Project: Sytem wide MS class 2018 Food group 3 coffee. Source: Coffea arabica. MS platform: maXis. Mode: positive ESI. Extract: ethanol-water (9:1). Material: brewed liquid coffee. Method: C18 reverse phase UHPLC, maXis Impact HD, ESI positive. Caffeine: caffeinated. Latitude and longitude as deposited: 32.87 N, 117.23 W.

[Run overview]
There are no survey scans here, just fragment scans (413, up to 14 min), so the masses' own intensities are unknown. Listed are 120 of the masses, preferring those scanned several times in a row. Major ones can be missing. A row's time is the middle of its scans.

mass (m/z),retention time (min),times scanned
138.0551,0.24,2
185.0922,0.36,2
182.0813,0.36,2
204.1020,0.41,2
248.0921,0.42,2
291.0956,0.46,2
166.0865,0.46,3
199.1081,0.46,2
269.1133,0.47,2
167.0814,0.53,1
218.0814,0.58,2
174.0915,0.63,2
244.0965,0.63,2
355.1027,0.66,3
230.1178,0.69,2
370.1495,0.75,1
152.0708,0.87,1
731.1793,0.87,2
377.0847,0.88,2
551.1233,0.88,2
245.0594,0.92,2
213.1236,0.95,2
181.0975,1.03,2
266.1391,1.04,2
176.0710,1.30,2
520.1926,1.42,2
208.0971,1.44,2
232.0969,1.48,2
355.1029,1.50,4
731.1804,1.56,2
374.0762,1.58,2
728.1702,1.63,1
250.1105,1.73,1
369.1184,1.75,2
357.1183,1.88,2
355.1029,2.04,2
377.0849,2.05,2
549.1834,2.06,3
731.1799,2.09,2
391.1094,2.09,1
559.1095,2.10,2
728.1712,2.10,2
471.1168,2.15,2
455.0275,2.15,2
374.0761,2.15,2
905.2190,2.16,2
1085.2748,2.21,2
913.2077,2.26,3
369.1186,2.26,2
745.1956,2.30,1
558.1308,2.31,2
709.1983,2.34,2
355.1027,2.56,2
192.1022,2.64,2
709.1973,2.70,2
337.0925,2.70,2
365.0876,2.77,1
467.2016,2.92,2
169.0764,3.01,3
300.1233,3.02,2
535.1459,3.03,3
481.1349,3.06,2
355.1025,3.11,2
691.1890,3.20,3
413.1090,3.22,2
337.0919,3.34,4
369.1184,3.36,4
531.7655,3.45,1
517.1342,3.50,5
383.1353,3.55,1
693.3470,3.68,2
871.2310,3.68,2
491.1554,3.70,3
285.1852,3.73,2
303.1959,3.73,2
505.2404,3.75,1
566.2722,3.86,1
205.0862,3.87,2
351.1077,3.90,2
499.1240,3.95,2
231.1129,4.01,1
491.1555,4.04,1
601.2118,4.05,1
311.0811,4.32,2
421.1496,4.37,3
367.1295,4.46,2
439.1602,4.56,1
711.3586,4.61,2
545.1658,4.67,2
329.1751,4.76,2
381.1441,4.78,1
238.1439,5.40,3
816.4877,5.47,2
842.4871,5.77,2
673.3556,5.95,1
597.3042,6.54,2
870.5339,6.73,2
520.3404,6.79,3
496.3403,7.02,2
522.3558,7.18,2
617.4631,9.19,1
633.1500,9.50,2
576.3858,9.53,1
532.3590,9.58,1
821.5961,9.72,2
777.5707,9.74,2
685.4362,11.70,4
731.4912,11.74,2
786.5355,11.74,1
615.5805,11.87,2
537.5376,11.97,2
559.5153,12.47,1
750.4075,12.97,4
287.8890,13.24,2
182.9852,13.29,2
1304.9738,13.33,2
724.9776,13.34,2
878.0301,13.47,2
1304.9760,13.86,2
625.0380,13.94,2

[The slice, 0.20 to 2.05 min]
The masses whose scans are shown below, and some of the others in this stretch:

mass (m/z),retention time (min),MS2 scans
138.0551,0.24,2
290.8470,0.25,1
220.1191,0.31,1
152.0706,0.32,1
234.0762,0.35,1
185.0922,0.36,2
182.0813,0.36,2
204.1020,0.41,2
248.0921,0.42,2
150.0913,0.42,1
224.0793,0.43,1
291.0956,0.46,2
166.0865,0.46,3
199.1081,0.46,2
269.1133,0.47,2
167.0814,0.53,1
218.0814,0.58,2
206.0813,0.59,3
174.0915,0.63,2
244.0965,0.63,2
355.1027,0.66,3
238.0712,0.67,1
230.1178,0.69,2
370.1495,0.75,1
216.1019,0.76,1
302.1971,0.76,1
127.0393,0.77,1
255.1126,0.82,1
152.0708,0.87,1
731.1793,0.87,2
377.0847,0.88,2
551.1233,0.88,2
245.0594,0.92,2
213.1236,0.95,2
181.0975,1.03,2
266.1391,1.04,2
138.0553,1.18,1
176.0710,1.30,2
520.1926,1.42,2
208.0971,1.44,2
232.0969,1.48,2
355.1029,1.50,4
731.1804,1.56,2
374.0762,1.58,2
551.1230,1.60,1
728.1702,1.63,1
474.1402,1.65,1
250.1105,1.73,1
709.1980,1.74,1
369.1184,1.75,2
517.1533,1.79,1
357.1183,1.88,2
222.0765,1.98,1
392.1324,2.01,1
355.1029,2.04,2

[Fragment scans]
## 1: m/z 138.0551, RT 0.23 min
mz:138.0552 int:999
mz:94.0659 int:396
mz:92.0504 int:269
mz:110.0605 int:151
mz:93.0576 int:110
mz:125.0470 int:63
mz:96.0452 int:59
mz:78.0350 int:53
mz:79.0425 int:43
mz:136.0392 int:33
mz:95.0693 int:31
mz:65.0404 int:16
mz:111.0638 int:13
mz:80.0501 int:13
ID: Composition C7H8NO2+; not identified further. (p = 1.00). Likely class: Pyridines and derivatives.
Peak assignments:
m/z 138.0552 C7H8NO2+ (precursor)
m/z 125.0470 C6H7NO2+•
m/z 110.0605 C6H8NO+ (loss of CO)
m/z 96.0452 C5H6NO+ (loss of C2H2O)
m/z 94.0659 C6H8N+ (loss of CO2)
m/z 93.0576 C6H7N+•
m/z 92.0504 C6H6N+ (loss of CH2O2)
m/z 79.0425 C5H5N+•
m/z 78.0350 C5H4N+ (loss of C2H4O2)

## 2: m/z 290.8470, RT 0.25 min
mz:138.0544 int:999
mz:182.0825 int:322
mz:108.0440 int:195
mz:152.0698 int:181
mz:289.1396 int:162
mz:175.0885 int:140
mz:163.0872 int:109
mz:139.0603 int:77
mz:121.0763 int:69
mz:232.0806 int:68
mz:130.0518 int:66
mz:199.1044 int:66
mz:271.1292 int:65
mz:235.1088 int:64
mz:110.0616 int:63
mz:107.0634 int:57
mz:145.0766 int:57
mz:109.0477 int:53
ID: No formula scored well. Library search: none.

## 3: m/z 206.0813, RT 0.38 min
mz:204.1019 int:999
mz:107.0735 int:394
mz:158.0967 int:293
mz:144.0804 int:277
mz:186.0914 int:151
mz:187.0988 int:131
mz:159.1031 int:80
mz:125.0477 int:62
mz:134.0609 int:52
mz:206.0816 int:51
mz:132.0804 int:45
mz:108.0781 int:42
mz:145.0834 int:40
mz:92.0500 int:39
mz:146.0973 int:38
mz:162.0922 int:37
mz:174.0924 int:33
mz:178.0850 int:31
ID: Best ion formula, uncertain: C11H12NO3+. Some main peaks are unassigned, so the spectrum may be mixed.

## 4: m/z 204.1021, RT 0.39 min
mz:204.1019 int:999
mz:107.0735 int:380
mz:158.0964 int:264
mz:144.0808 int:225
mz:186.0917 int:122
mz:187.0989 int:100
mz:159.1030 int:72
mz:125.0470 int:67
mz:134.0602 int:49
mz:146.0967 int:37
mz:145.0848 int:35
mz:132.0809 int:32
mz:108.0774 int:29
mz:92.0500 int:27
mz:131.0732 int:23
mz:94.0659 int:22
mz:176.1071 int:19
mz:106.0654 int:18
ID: Composition C12H14NO2+; not identified further. (p = 0.99).
Peak assignments:
m/z 204.1019 C12H14NO2+ (precursor)
m/z 187.0989 C12H13NO+•
m/z 186.0917 C12H12NO+ (loss of H2O)
m/z 176.1071 C11H14NO+ (loss of CO)
m/z 158.0964 C11H12N+ (loss of CH2O2)
m/z 146.0967 C10H12N+ (loss of C2H2O2)
m/z 144.0808 C10H10N+ (loss of C2H4O2)
m/z 134.0602 C8H8NO+ (loss of C4H6O)
m/z 132.0809 C9H10N+ (loss of C3H4O2)
m/z 125.0470 C6H7NO2+•
m/z 107.0735 C7H9N+•
m/z 106.0654 C7H8N+ (loss of C5H6O2)
m/z 94.0659 C6H8N+ (loss of C6H6O2)
m/z 92.0500 C6H6N+ (loss of C6H8O2)

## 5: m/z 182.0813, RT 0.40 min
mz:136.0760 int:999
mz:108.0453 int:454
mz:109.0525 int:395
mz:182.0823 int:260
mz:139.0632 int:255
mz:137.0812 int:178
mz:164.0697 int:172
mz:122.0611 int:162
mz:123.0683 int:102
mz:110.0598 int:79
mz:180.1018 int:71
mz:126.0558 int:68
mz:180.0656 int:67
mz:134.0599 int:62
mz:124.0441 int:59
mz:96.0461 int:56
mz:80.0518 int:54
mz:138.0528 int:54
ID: Ion C9H12NO3+, likely [M+H]+ of C9H11NO3; structure open. (p = 0.93).
Peak assignments:
m/z 182.0823 C9H12NO3+ (precursor)
m/z 139.0632 C7H9NO2+•
m/z 136.0760 C8H10NO+ (loss of CH2O2)
m/z 134.0599 C8H8NO+ (loss of CH4O2)
m/z 126.0558 C6H8NO2+ (loss of C3H4O)
m/z 123.0683 C7H9NO+•
m/z 122.0611 C7H8NO+ (loss of C2H4O2)
m/z 110.0598 C6H8NO+ (loss of C3H4O2)
m/z 109.0525 C6H7NO+•
m/z 108.0453 C6H6NO+ (loss of C3H6O2)

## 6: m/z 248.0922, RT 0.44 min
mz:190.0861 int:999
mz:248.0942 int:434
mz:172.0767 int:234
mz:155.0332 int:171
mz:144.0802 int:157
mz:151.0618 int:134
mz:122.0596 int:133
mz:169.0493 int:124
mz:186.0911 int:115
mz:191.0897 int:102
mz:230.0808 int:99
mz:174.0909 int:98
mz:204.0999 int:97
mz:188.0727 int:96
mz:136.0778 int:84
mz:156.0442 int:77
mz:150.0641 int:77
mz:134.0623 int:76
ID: Composition C13H14NO4+; not identified further. (p = 0.94).
Peak assignments:
m/z 248.0942 C13H14NO4+ (precursor)
m/z 190.0861 C11H12NO2+ (loss of C2H2O2)
m/z 186.0911 C12H12NO+ (loss of CH2O3)
m/z 174.0909 C11H12NO+ (loss of C2H2O3)
m/z 172.0767 C11H10NO+ (loss of C2H4O3)
m/z 169.0493 C8H9O4+ (loss of C5H5N)
m/z 156.0442 C10H6NO+ (loss of C3H8O3)
m/z 122.0596 C7H8NO+ (loss of C6H6O3)

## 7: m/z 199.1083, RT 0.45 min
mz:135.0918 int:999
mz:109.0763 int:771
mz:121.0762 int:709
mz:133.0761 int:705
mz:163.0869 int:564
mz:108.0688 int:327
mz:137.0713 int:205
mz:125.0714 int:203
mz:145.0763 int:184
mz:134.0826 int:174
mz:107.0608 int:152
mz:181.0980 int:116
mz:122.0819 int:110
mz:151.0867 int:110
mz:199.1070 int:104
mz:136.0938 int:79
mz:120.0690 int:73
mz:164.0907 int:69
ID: Ion C9H15N2O3+, likely [M+H]+ of C9H14N2O3; structure open. (p = 1.00). Likely class: Diazines.
Peak assignments:
m/z 199.1070 C9H15N2O3+ (precursor)
m/z 181.0980 C9H13N2O2+ (loss of H2O)
m/z 163.0869 C9H11N2O+ (loss of 2 H2O)
m/z 151.0867 C8H11N2O+ (loss of CH4O2)
m/z 145.0763 C9H9N2+ (loss of 3 H2O)
m/z 137.0713 C7H9N2O+ (loss of C2H6O2)
m/z 135.0918 C8H11N2+ (loss of CH2O2 + H2O)
m/z 134.0826 C5H12NO3+ (loss of C4H3N)
m/z 133.0761 C8H9N2+
m/z 125.0714 C6H9N2O+ (loss of C3H6O2)
m/z 121.0762 C7H9N2+ (loss of C2H6O3)
m/z 109.0763 C6H9N2+ (loss of C3H6O3)
m/z 108.0688 C6H8N2+•
m/z 107.0608 C6H7N2+ (loss of C3H8O3)
Possible structures for C9H14N2O3 [M+H]+ (probability):
2-Methyl-3-(2',3',4'-trihydroxybutyl)pyrazine, Cc1nccnc1CC(O)C(O)CO 0.36
4-(6-methylpyrazin-2-yl)butane-1,2,3-triol, Cc1cncc(CC(O)C(O)CO)n1 0.17
not listed 0.47

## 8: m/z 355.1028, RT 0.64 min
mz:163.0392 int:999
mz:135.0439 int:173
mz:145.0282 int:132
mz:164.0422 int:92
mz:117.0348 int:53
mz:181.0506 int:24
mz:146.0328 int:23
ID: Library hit: Chlorogenic Acid; C16H18O9; [M+H]+; O=C(C=Cc1ccc(O)c(O)c1)OC1CC(O)(C(=O)O)CC(O)C1O. The spectrum does not separate it from Cryptochlorogenic acid (O=C(C=Cc1ccc(O)c(O)c1)OC1C(O)CC(O)(C(=O)O)CC1O). Compound class: Organooxygen compounds.
Peak assignments:
m/z 145.0282 C9H5O2+
m/z 135.0439 C8H7O2+
m/z 117.0348 C8H5O+

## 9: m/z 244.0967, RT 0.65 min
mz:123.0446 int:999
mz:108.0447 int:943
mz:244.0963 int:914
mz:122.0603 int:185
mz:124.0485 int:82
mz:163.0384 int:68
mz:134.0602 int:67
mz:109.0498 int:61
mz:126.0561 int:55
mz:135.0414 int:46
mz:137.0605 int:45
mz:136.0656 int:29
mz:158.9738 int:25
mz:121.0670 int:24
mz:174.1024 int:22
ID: Ion C14H14NO3+, likely [M+H]+ of C14H13NO3; structure open. (p = 0.82).
Peak assignments:
m/z 244.0963 C14H14NO3+ (precursor)
m/z 137.0605 C8H9O2+ (loss of C6H5NO)
m/z 134.0602 C8H8NO+ (loss of C6H6O2)
m/z 126.0561 C6H8NO2+ (loss of C8H6O)
m/z 123.0446 C7H7O2+ (loss of C7H7NO)
m/z 122.0603 C7H8NO+ (loss of C7H6O2)
m/z 108.0447 C6H6NO+ (loss of C8H8O2)

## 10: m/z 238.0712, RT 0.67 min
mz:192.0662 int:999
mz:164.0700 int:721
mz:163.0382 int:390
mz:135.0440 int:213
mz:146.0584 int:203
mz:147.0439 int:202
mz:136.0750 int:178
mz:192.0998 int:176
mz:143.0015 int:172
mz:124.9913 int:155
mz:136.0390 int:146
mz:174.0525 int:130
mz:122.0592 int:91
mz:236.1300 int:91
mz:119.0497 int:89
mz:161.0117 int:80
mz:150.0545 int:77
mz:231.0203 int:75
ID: Neutral losses: CH2O2 to 192.0662, C2H2O3 to 164.0700. No formula scored well. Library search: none.

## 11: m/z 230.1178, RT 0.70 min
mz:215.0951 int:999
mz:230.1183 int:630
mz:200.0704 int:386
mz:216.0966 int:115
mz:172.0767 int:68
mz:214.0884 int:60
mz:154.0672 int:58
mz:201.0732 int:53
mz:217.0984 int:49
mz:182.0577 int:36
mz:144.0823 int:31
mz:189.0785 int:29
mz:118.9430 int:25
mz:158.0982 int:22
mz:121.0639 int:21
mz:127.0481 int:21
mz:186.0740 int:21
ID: Best ion formula, uncertain: C14H16NO2+. The call may need more than this one scan. (p = 0.84).
Peak assignments:
m/z 230.1183 C14H16NO2+ (precursor)
m/z 215.0951 C13H13NO2+•
m/z 200.0704 C12H10NO2+ (loss of C2H6)
m/z 172.0767 C11H10NO+ (loss of C3H6O)

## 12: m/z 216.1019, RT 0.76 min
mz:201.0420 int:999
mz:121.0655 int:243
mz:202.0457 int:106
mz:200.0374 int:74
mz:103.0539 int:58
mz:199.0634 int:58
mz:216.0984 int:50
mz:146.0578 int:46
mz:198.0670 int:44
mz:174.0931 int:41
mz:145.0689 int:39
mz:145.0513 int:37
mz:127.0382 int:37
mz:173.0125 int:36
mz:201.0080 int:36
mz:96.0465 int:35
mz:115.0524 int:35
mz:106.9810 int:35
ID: Composition C13H14NO2+; not identified further. A better scan would help confirm this. Some main peaks are unassigned, so the spectrum may be mixed.

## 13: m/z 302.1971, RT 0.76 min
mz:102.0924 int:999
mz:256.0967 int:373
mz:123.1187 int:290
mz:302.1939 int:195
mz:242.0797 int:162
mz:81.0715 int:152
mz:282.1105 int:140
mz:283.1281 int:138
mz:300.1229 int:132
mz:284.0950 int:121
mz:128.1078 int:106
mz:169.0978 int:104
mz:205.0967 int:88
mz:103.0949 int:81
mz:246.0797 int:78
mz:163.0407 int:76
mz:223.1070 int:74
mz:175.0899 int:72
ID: Composition C15H28NO5+; not identified further. A better scan would help confirm this. Some main peaks are unassigned, so the spectrum may be mixed.

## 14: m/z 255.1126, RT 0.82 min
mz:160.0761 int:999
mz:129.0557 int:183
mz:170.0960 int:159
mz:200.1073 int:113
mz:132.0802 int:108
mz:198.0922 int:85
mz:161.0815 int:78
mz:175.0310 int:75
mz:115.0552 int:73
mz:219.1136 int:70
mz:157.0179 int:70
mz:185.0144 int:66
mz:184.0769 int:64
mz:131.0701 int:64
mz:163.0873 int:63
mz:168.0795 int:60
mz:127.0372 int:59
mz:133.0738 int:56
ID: Candidate ion formulas, none certain: C15H15N2O2+, score 0.35. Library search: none.

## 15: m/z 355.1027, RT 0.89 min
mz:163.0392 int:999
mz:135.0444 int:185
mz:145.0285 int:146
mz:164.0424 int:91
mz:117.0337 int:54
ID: Chlorogenic Acid, C16H18O9, [M+H]+, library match (level 2). SMILES O=C(C=Cc1ccc(O)c(O)c1)OC1CC(O)(C(=O)O)CC(O)C1O Alternative with the same formula: Cryptochlorogenic acid (O=C(C=Cc1ccc(O)c(O)c1)OC1C(O)CC(O)(C(=O)O)CC1O). Belongs to Organooxygen compounds.
Peak assignments:
m/z 145.0285 C9H5O2+
m/z 135.0444 C8H7O2+
m/z 117.0337 C8H5O+

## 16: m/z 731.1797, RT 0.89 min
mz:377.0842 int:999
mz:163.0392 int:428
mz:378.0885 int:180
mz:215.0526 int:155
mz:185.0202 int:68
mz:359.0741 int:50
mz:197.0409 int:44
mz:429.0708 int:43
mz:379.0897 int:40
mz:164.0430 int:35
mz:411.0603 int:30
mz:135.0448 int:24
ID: Composition C32H36NaO18+; not identified further. (p = 1.00). Likely class: Organooxygen compounds.
Peak assignments:
m/z 377.0842 C16H18NaO9+
m/z 359.0741 C16H16NaO8+
m/z 215.0526 C7H12NaO6+

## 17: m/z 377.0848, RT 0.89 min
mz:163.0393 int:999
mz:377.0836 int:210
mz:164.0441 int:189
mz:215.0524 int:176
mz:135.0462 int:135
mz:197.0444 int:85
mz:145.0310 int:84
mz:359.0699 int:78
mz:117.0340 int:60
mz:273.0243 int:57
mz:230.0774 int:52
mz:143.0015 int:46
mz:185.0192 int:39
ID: [M+Na]+ of C16H18O9; best candidate, uncertain: Chlorogenic Acid, O=C(C=Cc1ccc(O)c(O)c1)OC1CC(O)(C(=O)O)CC(O)C1O. (p = 0.56).
Peak assignments:
m/z 377.0836 C16H18NaO9+ (precursor)
m/z 273.0243 C10H9O9+ (loss of C6H9Na)
m/z 215.0524 C7H12NaO6+ (loss of C9H6O3)
m/z 197.0444 C9H9O5+ (loss of C7H9NaO4)
m/z 117.0340 C8H5O+
Possible structures for C16H18O9 [M+Na]+ (probability):
Chlorogenic Acid, O=C(C=Cc1ccc(O)c(O)c1)OC1CC(O)(C(=O)O)CC(O)C1O 0.56
Cryptochlorogenic acid, O=C(C=Cc1ccc(O)c(O)c1)OC1C(O)CC(O)(C(=O)O)CC1O 0.13
1-Caffeoylquinic acid, O=C(C=Cc1ccc(O)c(O)c1)OC1(C(=O)O)CC(O)C(O)C(O)C1 0.05
not listed 0.26

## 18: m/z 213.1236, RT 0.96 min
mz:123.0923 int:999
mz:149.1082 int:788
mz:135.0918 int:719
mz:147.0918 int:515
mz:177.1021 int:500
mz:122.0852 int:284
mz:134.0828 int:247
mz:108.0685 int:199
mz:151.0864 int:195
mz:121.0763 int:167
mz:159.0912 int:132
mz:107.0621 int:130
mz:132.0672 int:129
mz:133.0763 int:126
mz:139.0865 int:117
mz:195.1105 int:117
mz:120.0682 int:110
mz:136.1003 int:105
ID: Ion C10H17N2O3+, likely [M+H]+ of C10H16N2O3; structure open. (p = 0.98). Likely class: Diazines.
Peak assignments:
m/z 177.1021 C10H13N2O+ (loss of 2 H2O)
m/z 159.0912 C10H11N2+ (loss of 3 H2O)
m/z 151.0864 C8H11N2O+ (loss of C2H6O2)
m/z 149.1082 C9H13N2+ (loss of CH2O2 + H2O)
m/z 147.0918 C9H11N2+
m/z 139.0865 C7H11N2O+ (loss of C3H6O2)
m/z 136.1003 C8H12N2+•
m/z 135.0918 C8H11N2+ (loss of C2H6O3)
m/z 133.0763 C8H9N2+
m/z 123.0923 C7H11N2+ (loss of C3H6O3)
m/z 122.0852 C7H10N2+•
m/z 121.0763 C7H9N2+ (loss of C3H8O3)
m/z 120.0682 C7H8N2+•
m/z 108.0685 C6H8N2+•
Possible structures for C10H16N2O3 [M+H]+ (probability):
4-(5,6-dimethylpyrazin-2-yl)butane-1,2,3-triol, Cc1ncc(CC(O)C(O)CO)nc1C 0.13
Cc1cnc(C)c(CC(O)C(O)CO)n1 (in silico) 0.06
Cc1cnc(CC(O)C(O)CO)c(C)n1 (in silico) 0.03
not listed 0.78

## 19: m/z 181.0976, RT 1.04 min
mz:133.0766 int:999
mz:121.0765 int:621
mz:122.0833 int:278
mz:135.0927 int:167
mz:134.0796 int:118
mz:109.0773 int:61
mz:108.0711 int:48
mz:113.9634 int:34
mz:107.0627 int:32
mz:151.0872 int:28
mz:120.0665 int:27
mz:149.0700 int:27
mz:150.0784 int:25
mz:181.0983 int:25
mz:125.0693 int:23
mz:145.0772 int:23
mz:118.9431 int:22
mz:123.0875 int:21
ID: Composition C9H13N2O2+; not identified further. (p = 1.00).
Peak assignments:
m/z 181.0983 C9H13N2O2+ (precursor)
m/z 135.0927 C8H11N2+ (loss of CH2O2)
m/z 133.0766 C8H9N2+ (loss of CH4O2)
m/z 122.0833 C7H10N2+•
m/z 121.0765 C7H9N2+ (loss of C2H4O2)
m/z 109.0773 C6H9N2+ (loss of C3H4O2)

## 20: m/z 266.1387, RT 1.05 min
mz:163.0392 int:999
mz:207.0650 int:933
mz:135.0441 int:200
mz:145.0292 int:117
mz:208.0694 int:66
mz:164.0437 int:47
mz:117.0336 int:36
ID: Caffeoylcholine, C14H20NO4, [M]+, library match (level 2). SMILES C[N+](C)(C)CCOC(=O)C=Cc1ccc(O)c(O)c1.
Peak assignments:
m/z 207.0650 C11H11O4+ (loss of C3H9N)
m/z 145.0292 C9H5O2+
m/z 135.0441 C8H7O2+ (loss of C6H13NO2)
m/z 117.0336 C8H5O+ (loss of C6H15NO3)

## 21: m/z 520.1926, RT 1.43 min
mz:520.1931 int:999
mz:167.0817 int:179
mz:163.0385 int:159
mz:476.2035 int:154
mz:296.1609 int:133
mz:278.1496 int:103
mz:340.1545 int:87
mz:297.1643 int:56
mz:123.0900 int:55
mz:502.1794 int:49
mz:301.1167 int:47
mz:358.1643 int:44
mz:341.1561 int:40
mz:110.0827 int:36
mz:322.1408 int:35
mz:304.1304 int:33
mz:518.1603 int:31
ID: Best ion formula, uncertain: C24H30N3O10+. (p = 0.60).
Peak assignments:
m/z 520.1931 C24H30N3O10+ (precursor)
m/z 476.2035 C23H30N3O8+ (loss of CO2)
m/z 358.1643 C17H26O8+•
m/z 340.1545 C20H22NO4+ (loss of C4H8N2O6)
m/z 322.1408 C15H20N3O5+ (loss of C9H10O5)
m/z 304.1304 C15H18N3O4+
m/z 301.1167 C13H19NO7+•
m/z 296.1609 C14H22N3O4+
m/z 167.0817 C8H11N2O2+

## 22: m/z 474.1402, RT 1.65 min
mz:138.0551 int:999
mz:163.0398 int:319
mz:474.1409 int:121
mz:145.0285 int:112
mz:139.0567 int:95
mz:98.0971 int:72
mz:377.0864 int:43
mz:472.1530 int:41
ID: By mass alone: 138.0551 C7H8NO2+, 98.0971 C6H12N+. No formula scored well. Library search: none.

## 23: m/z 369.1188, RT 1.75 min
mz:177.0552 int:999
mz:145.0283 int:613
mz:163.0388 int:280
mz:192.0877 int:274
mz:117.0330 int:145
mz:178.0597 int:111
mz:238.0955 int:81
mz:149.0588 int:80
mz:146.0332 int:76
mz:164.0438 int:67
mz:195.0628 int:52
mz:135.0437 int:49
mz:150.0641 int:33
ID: Best ion formula, uncertain: C17H21O9+. The call may need more than this one scan. (p = 0.76).
Peak assignments:
m/z 177.0552 C10H9O3+ (loss of C7H12O6)
m/z 145.0283 C9H5O2+
m/z 135.0437 C8H7O2+
m/z 117.0330 C8H5O+
Possible structures for C17H20O9 [M+H]+ (probability):
4-Feruloylquinic acid, COc1cc(C=CC(=O)OC2C(O)CC(O)(C(=O)O)CC2O)ccc1O 0.07
3-O-Feruloylquinic acid, COc1cc(C=CC(=O)OC2CC(O)(C(=O)O)CC(O)C2O)ccc1O 0.05
not listed 0.88

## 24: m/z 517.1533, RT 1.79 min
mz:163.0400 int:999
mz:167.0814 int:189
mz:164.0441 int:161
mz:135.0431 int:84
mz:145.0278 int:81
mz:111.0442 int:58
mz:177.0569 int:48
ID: [M+H]+ of C22H28O14; a weak lead is O=C(C=Cc1ccc(OC2OC(CO)C(O)C(O)C2O)c(O)c1)OC1CC(O)(C(=O)O)CC(O)C1O or something close to it. (p = 0.52).
Peak assignments:
m/z 111.0442 C6H7O2+
Possible structures for C22H28O14 [M+H]+ (probability):
O=C(C=Cc1ccc(OC2OC(CO)C(O)C(O)C2O)c(O)c1)OC1CC(O)(C(=O)O)CC(O)C1O 0.09
4-O-(4-O-glucopyranosylcaffeoyl)quinic acid, O=C(C=Cc1ccc(OC2OC(CO)C(O)C(O)C2O)c(O)c1)OC1C(O)CC(O)(C(=O)O)CC1O 0.06
not listed 0.85

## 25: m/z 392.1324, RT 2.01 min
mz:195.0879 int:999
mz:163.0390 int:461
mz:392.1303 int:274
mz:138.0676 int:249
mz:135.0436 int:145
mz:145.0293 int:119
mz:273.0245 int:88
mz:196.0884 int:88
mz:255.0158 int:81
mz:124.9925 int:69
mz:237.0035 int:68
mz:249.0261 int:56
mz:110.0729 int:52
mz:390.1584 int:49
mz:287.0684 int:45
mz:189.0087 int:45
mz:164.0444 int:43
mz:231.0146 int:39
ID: Ion C17H23NNaO8+, likely [M+Na]+ of C17H23NO8; structure open. Another ion of the same compound would help confirm this. (p = 0.81).
Peak assignments:
m/z 392.1303 C17H23NNaO8+ (precursor)
m/z 195.0879 C7H15O6+ (loss of C10H8NNaO2)
m/z 145.0293 C9H5O2+
m/z 138.0676 C8H10O2+•
m/z 135.0436 C8H7O2+

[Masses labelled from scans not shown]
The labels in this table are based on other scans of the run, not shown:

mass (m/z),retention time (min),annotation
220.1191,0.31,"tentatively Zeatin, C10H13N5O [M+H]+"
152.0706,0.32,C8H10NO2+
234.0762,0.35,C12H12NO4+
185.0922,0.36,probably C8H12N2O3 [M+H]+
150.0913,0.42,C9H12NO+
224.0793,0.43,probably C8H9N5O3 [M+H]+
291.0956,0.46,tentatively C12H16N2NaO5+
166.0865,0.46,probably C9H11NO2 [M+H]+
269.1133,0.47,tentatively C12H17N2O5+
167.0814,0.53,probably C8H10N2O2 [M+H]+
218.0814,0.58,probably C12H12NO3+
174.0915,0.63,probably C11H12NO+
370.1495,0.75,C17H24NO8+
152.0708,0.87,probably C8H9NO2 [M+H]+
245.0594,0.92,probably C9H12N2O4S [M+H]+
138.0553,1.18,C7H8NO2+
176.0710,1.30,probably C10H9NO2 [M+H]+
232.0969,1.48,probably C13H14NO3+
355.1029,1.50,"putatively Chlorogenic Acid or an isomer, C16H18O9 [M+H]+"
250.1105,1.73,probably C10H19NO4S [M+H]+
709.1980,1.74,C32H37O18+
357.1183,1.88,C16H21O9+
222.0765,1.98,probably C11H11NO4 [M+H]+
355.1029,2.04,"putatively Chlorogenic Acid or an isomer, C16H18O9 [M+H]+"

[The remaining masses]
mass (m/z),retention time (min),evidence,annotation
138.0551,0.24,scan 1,C7H8NO2+
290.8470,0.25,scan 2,unassigned
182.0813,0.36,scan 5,probably C9H11NO3 [M+H]+
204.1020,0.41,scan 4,C12H14NO2+
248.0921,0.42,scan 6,C13H14NO4+
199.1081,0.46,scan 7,probably C9H14N2O3 [M+H]+
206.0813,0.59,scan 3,tentatively C11H12NO3+ (the spectrum may be mixed)
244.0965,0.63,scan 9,probably C14H13NO3 [M+H]+
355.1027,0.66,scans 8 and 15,"putatively Chlorogenic Acid or an isomer, C16H18O9 [M+H]+"
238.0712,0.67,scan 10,unassigned
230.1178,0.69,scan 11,tentatively C14H16NO2+
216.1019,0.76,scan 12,probably C13H14NO2+ (the spectrum may be mixed)
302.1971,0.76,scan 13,probably C15H28NO5+ (the spectrum may be mixed)
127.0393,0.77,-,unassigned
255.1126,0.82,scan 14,unassigned
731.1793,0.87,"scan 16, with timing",probably [2M+Na]+ of the molecule that gives 377.0847 (tentatively Chlorogenic Acid)
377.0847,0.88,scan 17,"tentatively Chlorogenic Acid, C16H18O9 [M+Na]+"
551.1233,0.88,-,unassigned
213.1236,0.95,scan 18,probably C10H16N2O3 [M+H]+
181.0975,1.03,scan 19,C9H13N2O2+
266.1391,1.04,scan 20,"putatively Caffeoylcholine, C14H20NO4 [M]+"
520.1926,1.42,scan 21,tentatively C24H30N3O10+
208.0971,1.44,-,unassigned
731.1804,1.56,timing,probably [2M+Na]+ of the molecule that gives 355.1029 (putatively Chlorogenic Acid or an isomer)
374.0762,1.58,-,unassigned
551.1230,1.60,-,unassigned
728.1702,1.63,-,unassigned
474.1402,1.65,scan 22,unassigned
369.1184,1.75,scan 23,tentatively C17H21O9+
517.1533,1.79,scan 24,"tentatively O=C(C=Cc1ccc(OC2OC(CO)C(O)C(O)C2O)c(O)c1)OC1CC(O)(C(=O)O)CC(O)C1O or an isomer, C22H28O14 [M+H]+"
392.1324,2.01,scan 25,probably C17H23NO8 [M+Na]+

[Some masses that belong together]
- At 0.88 min, 2 masses probably come from one molecule, tentatively Chlorogenic Acid (C16H18O9): 377.0847 [M+Na]+ and 731.1793 [2M+Na]+.
- At 1.50 min, 2 masses probably come from one molecule, putatively Chlorogenic Acid or an isomer (C16H18O9): 355.1029 [M+H]+ and 731.1804 [2M+Na]+.